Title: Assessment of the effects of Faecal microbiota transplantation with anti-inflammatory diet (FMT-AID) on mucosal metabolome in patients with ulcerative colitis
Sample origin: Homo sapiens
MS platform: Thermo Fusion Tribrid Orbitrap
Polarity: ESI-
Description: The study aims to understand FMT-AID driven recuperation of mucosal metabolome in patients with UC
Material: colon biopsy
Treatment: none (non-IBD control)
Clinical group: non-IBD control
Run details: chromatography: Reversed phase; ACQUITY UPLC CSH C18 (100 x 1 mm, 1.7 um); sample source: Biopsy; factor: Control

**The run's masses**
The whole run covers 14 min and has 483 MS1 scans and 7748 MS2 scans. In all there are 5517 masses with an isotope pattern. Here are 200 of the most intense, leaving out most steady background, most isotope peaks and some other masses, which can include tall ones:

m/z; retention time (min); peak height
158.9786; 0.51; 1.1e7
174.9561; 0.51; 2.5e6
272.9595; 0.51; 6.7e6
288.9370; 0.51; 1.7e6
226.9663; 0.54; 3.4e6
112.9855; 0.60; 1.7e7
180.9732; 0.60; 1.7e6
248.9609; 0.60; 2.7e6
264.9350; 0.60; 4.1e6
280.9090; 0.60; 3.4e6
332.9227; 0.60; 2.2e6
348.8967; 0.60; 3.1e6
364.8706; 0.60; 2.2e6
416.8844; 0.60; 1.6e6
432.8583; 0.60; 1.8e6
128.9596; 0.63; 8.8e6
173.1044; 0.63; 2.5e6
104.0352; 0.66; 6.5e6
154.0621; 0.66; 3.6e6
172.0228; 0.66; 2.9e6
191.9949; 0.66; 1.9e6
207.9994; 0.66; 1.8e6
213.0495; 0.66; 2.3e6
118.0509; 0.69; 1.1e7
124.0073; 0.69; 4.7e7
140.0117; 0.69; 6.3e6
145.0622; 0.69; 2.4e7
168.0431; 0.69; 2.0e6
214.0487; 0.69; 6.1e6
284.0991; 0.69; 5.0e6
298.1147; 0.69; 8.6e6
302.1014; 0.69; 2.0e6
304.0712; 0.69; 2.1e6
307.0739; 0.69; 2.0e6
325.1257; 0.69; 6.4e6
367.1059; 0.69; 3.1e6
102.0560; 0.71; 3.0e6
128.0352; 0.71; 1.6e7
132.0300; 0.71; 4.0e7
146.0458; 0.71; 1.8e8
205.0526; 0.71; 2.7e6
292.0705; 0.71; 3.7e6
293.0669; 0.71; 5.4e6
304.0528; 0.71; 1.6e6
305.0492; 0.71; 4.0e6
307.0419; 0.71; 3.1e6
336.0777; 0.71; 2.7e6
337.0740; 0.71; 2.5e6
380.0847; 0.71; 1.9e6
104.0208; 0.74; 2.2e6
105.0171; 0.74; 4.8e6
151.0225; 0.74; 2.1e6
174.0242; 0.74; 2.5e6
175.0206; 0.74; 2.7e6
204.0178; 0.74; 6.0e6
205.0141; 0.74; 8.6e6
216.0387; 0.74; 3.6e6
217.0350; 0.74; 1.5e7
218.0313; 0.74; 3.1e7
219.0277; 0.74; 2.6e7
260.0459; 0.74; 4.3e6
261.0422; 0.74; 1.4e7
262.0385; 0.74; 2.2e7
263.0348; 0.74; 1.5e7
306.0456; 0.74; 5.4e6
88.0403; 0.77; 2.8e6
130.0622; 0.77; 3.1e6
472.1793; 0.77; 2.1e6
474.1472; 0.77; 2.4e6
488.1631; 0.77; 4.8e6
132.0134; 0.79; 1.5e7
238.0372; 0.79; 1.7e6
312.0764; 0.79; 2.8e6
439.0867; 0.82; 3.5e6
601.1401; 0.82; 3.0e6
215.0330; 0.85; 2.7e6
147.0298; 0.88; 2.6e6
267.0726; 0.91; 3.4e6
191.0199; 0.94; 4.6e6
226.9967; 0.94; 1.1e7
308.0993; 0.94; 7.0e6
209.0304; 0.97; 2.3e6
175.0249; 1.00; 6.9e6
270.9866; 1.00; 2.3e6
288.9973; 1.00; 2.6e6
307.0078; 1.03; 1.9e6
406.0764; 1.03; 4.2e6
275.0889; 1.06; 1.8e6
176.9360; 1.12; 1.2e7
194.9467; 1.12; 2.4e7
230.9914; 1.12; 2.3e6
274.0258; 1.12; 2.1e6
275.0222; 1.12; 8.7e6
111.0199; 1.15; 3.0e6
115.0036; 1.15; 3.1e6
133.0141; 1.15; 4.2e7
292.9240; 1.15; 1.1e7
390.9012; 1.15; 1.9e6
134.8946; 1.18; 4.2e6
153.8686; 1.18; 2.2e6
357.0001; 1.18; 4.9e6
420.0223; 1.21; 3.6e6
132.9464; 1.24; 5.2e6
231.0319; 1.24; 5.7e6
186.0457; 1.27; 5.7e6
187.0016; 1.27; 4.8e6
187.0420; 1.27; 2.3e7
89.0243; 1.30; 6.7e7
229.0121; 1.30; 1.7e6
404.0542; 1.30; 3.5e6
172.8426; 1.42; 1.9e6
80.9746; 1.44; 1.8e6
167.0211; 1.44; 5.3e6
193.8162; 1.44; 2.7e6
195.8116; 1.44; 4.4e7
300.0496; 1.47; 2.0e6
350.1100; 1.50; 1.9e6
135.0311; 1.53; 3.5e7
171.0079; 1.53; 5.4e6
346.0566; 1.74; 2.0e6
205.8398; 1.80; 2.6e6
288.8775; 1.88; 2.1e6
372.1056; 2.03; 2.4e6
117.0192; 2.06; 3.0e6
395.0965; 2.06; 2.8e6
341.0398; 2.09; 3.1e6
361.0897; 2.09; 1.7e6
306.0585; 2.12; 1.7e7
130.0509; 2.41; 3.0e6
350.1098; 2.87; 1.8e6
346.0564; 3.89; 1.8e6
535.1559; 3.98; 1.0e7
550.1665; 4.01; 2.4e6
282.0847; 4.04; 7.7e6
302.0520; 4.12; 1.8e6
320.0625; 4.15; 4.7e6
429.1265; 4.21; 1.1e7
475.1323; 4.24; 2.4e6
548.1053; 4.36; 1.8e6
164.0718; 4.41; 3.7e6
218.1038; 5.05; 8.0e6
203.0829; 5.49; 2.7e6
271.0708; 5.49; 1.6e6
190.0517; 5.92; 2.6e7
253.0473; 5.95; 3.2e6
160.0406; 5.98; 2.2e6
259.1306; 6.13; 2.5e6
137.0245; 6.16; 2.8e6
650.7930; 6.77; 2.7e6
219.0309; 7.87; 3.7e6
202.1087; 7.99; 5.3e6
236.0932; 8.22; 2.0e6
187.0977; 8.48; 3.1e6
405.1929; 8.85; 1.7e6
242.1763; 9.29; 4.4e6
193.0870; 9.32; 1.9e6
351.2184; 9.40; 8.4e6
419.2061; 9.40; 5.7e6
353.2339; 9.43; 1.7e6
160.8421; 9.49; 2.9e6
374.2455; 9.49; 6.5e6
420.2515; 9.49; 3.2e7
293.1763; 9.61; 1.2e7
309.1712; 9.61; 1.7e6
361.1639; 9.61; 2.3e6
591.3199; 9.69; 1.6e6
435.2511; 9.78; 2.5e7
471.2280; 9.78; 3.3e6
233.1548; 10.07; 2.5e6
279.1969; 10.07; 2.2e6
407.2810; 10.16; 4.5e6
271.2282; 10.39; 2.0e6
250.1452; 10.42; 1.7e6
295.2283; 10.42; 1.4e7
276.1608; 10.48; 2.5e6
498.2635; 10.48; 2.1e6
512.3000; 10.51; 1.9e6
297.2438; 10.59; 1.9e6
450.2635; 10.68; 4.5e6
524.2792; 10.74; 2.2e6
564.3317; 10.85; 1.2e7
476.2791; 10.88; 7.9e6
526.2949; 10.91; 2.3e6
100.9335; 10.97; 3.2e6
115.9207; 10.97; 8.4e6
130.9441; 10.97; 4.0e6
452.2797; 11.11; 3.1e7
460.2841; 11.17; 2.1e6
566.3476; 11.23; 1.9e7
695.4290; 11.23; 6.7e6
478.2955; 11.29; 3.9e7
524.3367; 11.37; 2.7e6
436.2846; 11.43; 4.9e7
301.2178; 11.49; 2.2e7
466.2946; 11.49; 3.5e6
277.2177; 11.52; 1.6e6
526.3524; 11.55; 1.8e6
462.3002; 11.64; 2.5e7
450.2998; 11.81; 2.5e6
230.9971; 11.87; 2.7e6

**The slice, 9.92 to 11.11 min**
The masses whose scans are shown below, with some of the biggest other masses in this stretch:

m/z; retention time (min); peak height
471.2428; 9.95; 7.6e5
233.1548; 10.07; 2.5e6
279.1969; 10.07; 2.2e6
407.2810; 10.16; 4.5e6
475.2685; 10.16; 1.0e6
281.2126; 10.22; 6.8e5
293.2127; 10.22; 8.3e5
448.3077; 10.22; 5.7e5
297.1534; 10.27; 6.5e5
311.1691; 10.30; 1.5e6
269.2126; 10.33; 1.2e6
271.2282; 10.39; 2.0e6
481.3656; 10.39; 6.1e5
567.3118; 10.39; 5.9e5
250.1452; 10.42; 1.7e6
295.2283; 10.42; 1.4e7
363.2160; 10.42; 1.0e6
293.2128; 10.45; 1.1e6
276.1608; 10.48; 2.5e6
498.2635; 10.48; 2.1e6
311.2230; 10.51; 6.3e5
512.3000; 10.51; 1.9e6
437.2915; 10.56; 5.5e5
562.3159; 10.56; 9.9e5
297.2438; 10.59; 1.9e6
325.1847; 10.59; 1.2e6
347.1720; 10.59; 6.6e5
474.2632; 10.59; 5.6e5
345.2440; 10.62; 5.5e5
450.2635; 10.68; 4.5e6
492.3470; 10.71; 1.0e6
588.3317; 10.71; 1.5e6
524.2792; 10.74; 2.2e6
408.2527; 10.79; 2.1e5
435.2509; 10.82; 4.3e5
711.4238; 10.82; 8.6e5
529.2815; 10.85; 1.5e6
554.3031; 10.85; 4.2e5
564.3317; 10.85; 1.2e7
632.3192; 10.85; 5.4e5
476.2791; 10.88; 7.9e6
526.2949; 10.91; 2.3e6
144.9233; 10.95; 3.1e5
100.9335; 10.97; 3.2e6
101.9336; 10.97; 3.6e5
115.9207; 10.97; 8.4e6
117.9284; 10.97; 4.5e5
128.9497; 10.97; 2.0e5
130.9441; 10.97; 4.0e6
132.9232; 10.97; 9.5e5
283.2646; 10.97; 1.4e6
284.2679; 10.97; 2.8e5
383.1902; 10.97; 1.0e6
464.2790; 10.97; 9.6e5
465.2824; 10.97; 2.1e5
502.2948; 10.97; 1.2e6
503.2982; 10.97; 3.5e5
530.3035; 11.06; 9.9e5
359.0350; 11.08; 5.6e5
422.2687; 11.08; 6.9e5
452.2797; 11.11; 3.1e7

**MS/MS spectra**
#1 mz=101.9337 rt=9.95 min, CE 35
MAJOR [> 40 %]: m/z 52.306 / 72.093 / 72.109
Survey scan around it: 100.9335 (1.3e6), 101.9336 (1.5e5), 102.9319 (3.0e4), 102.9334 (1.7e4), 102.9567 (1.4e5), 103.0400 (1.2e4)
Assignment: Reads as inorganic or metal-containing ion. A better scan would help confirm this. Confidence 0.78.

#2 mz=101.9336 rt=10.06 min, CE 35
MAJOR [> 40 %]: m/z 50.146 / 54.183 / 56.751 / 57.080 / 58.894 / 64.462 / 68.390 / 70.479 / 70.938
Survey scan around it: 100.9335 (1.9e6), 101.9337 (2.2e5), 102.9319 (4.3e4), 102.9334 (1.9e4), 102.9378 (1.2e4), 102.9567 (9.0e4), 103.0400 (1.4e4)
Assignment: Reads as inorganic or metal-containing ion. A better scan would help confirm this. Confidence 0.78.

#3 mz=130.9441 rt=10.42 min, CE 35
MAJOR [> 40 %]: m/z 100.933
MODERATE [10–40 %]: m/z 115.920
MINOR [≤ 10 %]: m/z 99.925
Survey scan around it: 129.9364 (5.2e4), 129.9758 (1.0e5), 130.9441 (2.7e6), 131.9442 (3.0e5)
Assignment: Reads as inorganic or metal-containing ion. Confidence 0.80.

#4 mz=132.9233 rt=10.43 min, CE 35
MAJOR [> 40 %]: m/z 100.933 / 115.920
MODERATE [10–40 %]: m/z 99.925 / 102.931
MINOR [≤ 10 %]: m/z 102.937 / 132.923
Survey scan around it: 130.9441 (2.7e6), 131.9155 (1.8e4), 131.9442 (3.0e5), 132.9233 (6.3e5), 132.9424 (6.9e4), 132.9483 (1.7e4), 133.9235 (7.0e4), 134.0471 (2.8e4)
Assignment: Reads as inorganic or metal-containing ion. Confidence 0.80.

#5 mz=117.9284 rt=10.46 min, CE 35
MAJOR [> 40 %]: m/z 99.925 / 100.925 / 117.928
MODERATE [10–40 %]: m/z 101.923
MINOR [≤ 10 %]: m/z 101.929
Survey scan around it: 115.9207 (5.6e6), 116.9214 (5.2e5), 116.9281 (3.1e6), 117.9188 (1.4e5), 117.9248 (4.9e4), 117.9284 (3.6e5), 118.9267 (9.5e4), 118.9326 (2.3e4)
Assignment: Reads as inorganic or metal-containing ion. A better scan would help confirm this. Confidence 0.78.

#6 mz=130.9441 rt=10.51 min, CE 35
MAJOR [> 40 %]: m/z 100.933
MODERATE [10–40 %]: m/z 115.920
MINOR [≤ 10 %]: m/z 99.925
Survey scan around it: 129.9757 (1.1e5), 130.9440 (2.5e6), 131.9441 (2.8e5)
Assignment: Reads as inorganic or metal-containing ion. Confidence 0.80.

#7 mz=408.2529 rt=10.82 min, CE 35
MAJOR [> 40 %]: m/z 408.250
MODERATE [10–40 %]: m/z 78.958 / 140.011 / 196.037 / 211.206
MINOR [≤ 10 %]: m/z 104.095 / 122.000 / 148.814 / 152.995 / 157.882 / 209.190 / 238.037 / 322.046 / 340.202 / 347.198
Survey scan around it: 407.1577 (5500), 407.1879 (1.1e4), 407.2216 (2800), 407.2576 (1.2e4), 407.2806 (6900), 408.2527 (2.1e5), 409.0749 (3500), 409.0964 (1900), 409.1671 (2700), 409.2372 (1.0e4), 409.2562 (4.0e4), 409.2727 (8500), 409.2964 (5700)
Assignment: Composition C19H39NO6P-; not identified further. Confidence 1.00. Class: Glycerophospholipids.
Annotated peaks:
- 408.250 C19H39NO6P- (precursor)
- 347.198 C17H32O5P- loss of C2H7NO
- 340.202 C18H31NO3P-
- 211.206 C14H27O-
- 209.190 C14H25O-
- 196.037 C5H11NO5P-
- 152.995 C3H6O5P-
- 140.011 C2H7NO4P-
- 78.958 O3P-

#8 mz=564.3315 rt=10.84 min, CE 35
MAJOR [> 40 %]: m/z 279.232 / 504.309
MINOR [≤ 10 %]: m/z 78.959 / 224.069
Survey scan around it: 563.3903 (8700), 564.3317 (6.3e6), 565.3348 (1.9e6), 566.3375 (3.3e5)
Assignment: Level 3: LPC 18:2 | C26H50NO7P | [M+HCOO]-. Double-bond position and branching are not determined.
Annotated peaks:
- 279.232 C18H31O2-
- 224.069 C7H15NO5P-

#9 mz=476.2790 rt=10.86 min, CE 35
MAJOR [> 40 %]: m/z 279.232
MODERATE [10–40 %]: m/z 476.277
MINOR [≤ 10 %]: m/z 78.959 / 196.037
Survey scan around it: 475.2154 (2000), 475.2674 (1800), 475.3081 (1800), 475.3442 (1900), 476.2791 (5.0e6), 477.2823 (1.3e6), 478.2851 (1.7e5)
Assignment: Level 3: LPE 18:2 | C23H44NO7P | [M-H]-. Double-bond position and branching are not determined.
Annotated peaks:
- 476.277 C23H43NO7P- (precursor)
- 279.232 C18H31O2-
- 196.037 C5H11NO5P-

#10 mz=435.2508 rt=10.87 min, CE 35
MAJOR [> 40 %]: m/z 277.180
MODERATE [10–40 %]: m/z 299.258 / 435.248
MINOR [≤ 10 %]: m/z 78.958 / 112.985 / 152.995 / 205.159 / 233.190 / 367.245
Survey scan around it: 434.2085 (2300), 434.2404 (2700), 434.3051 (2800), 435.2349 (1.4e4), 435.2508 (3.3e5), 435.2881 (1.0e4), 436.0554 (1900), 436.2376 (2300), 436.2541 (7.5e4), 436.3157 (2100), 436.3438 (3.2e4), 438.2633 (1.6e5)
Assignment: C23H35N2O6-; most likely C23H36N2O6 as [M-H]-. No structure assigned. Confidence 0.95. Class: Carboxylic acids and derivatives.
Chance of each structure for C23H36N2O6 [M-H]-:
- CC(C)(C)c1cc(CCC(=O)OCCNC(=O)C(=O)NCCO)cc(C(C)(C)C)c1O (in silico) 0.21
- none of these 0.79
Annotated peaks:
- 435.248 C23H35N2O6- (precursor)
- 277.180 C17H25O3-
- 233.190 C16H25O-
- 205.159 C14H21O-

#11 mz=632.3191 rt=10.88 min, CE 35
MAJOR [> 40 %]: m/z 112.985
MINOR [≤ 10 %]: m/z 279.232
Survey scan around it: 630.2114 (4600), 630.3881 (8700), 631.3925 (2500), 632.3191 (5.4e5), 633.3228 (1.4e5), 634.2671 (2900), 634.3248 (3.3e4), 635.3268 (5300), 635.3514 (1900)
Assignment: Elutes with scan 8, and the two masses fit one molecule, C26H50NO7P, as [M+HCOO]- there and [M+HCOO+HCOONa]- here. So this ion is probably C28H52NNaO11P-.
Annotated peaks:
- 112.985 C2H2NaO4-

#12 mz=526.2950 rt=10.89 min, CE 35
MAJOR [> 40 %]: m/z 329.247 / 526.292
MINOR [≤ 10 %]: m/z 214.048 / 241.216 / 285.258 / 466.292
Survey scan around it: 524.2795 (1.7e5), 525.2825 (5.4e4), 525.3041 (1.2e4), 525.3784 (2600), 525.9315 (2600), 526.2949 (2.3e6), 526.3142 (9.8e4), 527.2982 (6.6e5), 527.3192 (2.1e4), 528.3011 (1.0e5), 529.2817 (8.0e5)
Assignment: Level 3: LPE 22:5 | C27H46NO7P | [M-H]-. The chain is known only by its carbons and double bonds.
Annotated peaks:
- 526.292 C27H45NO7P- (precursor)
- 329.247 C22H33O2-
- 285.258 C21H33-
- 241.216 C15H29O2-
- 214.048 C5H13NO6P-

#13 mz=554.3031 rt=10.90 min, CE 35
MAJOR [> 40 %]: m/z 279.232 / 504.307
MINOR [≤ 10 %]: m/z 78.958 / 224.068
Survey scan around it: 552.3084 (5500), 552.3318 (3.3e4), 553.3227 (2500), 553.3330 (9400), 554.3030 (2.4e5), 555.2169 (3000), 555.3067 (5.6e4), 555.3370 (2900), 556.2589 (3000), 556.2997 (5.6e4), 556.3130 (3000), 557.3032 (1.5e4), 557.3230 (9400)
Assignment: Elutes with scan 8, and together they fit one molecule, C26H50NO7P, as [M+HCOO]- there and [M+Cl]- here. Likely the lipid LPC 18:2 (C26H50NO7P, [M+Cl]-). Confidence 0.71.
Annotated peaks:
- 279.232 C18H31O2-

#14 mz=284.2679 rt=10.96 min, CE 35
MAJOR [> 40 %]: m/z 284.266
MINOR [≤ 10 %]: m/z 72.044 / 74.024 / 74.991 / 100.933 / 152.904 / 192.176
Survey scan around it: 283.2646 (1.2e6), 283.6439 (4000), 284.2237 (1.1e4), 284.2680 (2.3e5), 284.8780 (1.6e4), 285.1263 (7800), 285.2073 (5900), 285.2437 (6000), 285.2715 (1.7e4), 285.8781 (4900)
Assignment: Best ion formula, uncertain: C18H35O2-. What was isolated is the M+1 isotope of that ion.

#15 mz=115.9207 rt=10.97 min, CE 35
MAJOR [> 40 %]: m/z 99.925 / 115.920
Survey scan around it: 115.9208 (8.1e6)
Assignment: Reads as inorganic or metal-containing ion. A better scan would help confirm this. Confidence 0.78.

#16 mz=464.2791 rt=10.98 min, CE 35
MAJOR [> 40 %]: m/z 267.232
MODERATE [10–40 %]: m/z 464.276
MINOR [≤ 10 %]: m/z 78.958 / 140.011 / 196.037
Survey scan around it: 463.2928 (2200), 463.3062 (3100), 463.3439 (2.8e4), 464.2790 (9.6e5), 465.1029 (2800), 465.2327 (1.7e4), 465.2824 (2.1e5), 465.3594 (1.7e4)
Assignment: Level 3: LPE 17:1 | C22H44NO7P | [M-H]-.
Annotated peaks:
- 464.276 C22H43NO7P- (precursor)
- 267.232 C17H31O2-
- 196.037 C5H11NO5P-
- 78.958 O3P-

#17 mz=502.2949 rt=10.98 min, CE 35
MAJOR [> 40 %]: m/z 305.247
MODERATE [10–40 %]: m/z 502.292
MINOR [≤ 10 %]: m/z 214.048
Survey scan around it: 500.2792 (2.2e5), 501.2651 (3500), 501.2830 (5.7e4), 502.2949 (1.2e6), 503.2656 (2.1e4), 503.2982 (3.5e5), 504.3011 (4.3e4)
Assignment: lysophosphatidylethanolamine; LPE 20:3; C25H46NO7P; [M-H]-.
Annotated peaks:
- 502.292 C25H45NO7P- (precursor)
- 305.247 C20H33O2-

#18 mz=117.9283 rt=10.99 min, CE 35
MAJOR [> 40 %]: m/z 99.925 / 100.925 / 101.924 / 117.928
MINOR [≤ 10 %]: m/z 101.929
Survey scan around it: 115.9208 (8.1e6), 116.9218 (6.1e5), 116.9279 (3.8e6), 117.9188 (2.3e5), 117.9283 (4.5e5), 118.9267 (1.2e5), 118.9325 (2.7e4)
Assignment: Reads as inorganic or metal-containing ion. A better scan would help confirm this. Confidence 0.77.

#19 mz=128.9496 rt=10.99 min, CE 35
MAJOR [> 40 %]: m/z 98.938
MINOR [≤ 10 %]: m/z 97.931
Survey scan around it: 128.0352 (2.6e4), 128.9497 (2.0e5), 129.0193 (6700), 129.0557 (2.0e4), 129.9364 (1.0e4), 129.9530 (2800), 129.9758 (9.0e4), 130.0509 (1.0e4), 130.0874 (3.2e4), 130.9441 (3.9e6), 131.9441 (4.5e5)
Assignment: Reads as inorganic or metal-containing ion. Confidence 0.80.

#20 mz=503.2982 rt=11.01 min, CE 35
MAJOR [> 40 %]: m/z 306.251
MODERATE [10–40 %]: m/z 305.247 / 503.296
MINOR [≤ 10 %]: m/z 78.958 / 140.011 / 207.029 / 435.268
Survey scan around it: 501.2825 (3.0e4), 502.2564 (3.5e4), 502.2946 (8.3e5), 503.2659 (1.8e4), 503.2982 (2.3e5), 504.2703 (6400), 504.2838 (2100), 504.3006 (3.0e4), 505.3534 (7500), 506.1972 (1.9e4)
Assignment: Composition C25H45NO7P-; not identified further. What was isolated is the M+1 isotope of that ion.

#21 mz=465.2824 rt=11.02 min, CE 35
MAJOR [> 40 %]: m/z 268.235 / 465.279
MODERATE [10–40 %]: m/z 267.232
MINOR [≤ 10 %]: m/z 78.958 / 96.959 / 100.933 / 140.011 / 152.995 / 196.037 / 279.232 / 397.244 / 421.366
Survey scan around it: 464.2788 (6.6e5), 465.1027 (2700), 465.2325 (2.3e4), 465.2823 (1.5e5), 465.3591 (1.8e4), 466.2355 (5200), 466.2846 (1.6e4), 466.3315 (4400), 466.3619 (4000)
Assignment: Composition C22H43NO7P-; not identified further. What was isolated is the M+1 isotope of that ion.

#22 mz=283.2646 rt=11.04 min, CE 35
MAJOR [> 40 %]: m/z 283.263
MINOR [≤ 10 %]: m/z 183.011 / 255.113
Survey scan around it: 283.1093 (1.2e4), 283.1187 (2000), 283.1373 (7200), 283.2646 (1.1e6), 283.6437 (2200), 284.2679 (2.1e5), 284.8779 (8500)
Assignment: Best ion formula, uncertain: C18H35O2-.

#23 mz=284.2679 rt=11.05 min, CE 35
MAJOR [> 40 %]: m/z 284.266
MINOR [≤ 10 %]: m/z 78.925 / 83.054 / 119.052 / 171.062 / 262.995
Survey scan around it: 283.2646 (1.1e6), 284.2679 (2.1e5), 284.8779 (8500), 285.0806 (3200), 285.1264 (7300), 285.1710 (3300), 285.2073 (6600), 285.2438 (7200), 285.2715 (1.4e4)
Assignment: Best ion formula, uncertain: C18H35O2-. What was isolated is the M+1 isotope of that ion.

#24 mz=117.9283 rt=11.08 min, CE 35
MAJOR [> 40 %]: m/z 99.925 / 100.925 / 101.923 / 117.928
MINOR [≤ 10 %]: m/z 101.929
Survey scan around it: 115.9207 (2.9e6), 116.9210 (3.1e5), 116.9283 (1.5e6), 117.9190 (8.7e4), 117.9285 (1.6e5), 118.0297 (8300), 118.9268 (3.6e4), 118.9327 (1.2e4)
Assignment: Reads as inorganic or metal-containing ion. A better scan would help confirm this. Confidence 0.78.

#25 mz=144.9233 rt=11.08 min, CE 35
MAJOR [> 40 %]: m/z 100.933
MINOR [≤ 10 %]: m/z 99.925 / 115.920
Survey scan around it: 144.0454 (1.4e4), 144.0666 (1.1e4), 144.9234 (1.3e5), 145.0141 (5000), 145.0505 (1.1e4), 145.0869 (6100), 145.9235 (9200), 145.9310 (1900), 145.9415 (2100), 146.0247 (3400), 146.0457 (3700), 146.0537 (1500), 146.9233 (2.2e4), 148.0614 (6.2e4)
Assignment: Reads as inorganic or metal-containing ion. Confidence 0.80.

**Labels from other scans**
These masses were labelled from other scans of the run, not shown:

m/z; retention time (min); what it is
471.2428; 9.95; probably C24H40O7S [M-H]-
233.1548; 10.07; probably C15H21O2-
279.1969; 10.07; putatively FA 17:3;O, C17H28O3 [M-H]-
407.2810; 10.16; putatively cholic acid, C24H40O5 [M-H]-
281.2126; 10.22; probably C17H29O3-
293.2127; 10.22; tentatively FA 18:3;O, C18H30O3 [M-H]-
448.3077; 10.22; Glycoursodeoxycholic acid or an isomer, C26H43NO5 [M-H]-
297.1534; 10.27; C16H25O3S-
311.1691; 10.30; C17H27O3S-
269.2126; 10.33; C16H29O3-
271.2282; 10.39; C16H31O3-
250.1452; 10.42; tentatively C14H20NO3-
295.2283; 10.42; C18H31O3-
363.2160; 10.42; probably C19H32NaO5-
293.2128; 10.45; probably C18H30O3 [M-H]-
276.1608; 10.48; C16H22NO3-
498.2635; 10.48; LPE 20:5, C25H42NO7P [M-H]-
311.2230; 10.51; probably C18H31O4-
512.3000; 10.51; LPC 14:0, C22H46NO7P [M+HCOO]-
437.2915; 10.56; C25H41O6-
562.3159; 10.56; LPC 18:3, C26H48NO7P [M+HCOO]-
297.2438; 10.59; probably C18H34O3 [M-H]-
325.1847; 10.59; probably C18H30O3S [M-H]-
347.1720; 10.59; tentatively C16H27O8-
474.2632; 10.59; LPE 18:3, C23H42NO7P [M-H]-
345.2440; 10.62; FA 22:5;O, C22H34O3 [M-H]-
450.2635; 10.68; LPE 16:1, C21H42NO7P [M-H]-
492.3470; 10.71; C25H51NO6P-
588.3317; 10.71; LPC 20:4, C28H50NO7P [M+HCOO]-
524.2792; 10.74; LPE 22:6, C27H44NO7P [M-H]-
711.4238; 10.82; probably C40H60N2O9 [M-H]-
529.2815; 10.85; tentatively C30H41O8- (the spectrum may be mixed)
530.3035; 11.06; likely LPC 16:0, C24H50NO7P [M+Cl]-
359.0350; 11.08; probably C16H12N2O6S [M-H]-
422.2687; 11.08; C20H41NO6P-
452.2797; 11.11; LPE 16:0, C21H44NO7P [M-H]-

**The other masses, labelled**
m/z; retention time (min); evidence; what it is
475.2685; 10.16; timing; probably [M-H+HCOONa]- of the molecule that gives 407.2810 (putatively cholic acid)
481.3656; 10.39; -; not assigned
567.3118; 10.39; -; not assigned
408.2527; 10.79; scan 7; C19H39NO6P-
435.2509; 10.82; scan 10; probably C23H36N2O6 [M-H]-
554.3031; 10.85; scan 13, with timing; probably [M+Cl]- of the molecule that gives 564.3317 (LPC 18:2)
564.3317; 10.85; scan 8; LPC 18:2, C26H50NO7P [M+HCOO]-
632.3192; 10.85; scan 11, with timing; probably [M+HCOO+HCOONa]- of the molecule that gives 564.3317 (LPC 18:2)
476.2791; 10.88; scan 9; LPE 18:2, C23H44NO7P [M-H]-
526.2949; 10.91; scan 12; LPE 22:5, C27H46NO7P [M-H]-
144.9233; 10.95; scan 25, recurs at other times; probably an inorganic or metal-containing ion (perhaps background, or a peak's tail)
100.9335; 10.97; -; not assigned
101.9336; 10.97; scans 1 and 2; probably an inorganic or metal-containing ion
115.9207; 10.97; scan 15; probably an inorganic or metal-containing ion
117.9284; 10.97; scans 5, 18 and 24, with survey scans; probably an isotope peak of 115.9207
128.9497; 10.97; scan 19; probably an inorganic or metal-containing ion
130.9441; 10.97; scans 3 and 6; probably an inorganic or metal-containing ion
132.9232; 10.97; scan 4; probably an inorganic or metal-containing ion
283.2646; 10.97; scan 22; tentatively C18H35O2-
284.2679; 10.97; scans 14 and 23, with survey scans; probably an isotope peak of 283.2646
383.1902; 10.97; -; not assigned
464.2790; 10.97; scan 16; LPE 17:1, C22H44NO7P [M-H]-
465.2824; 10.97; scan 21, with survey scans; probably an isotope peak of 464.2790
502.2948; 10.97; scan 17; LPE 20:3, C25H46NO7P [M-H]-
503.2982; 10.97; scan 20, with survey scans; probably an isotope peak of 502.2948

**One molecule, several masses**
- At 10.16 min, 2 masses probably come from one molecule, putatively cholic acid (C24H40O5): 407.2810 [M-H]- and 475.2685 [M-H+HCOONa]-.
- At 10.85 min, 3 masses probably come from one molecule, LPC 18:2 (C26H50NO7P): 564.3317 [M+HCOO]-, 554.3031 [M+Cl]- and 632.3192 [M+HCOO+HCOONa]-.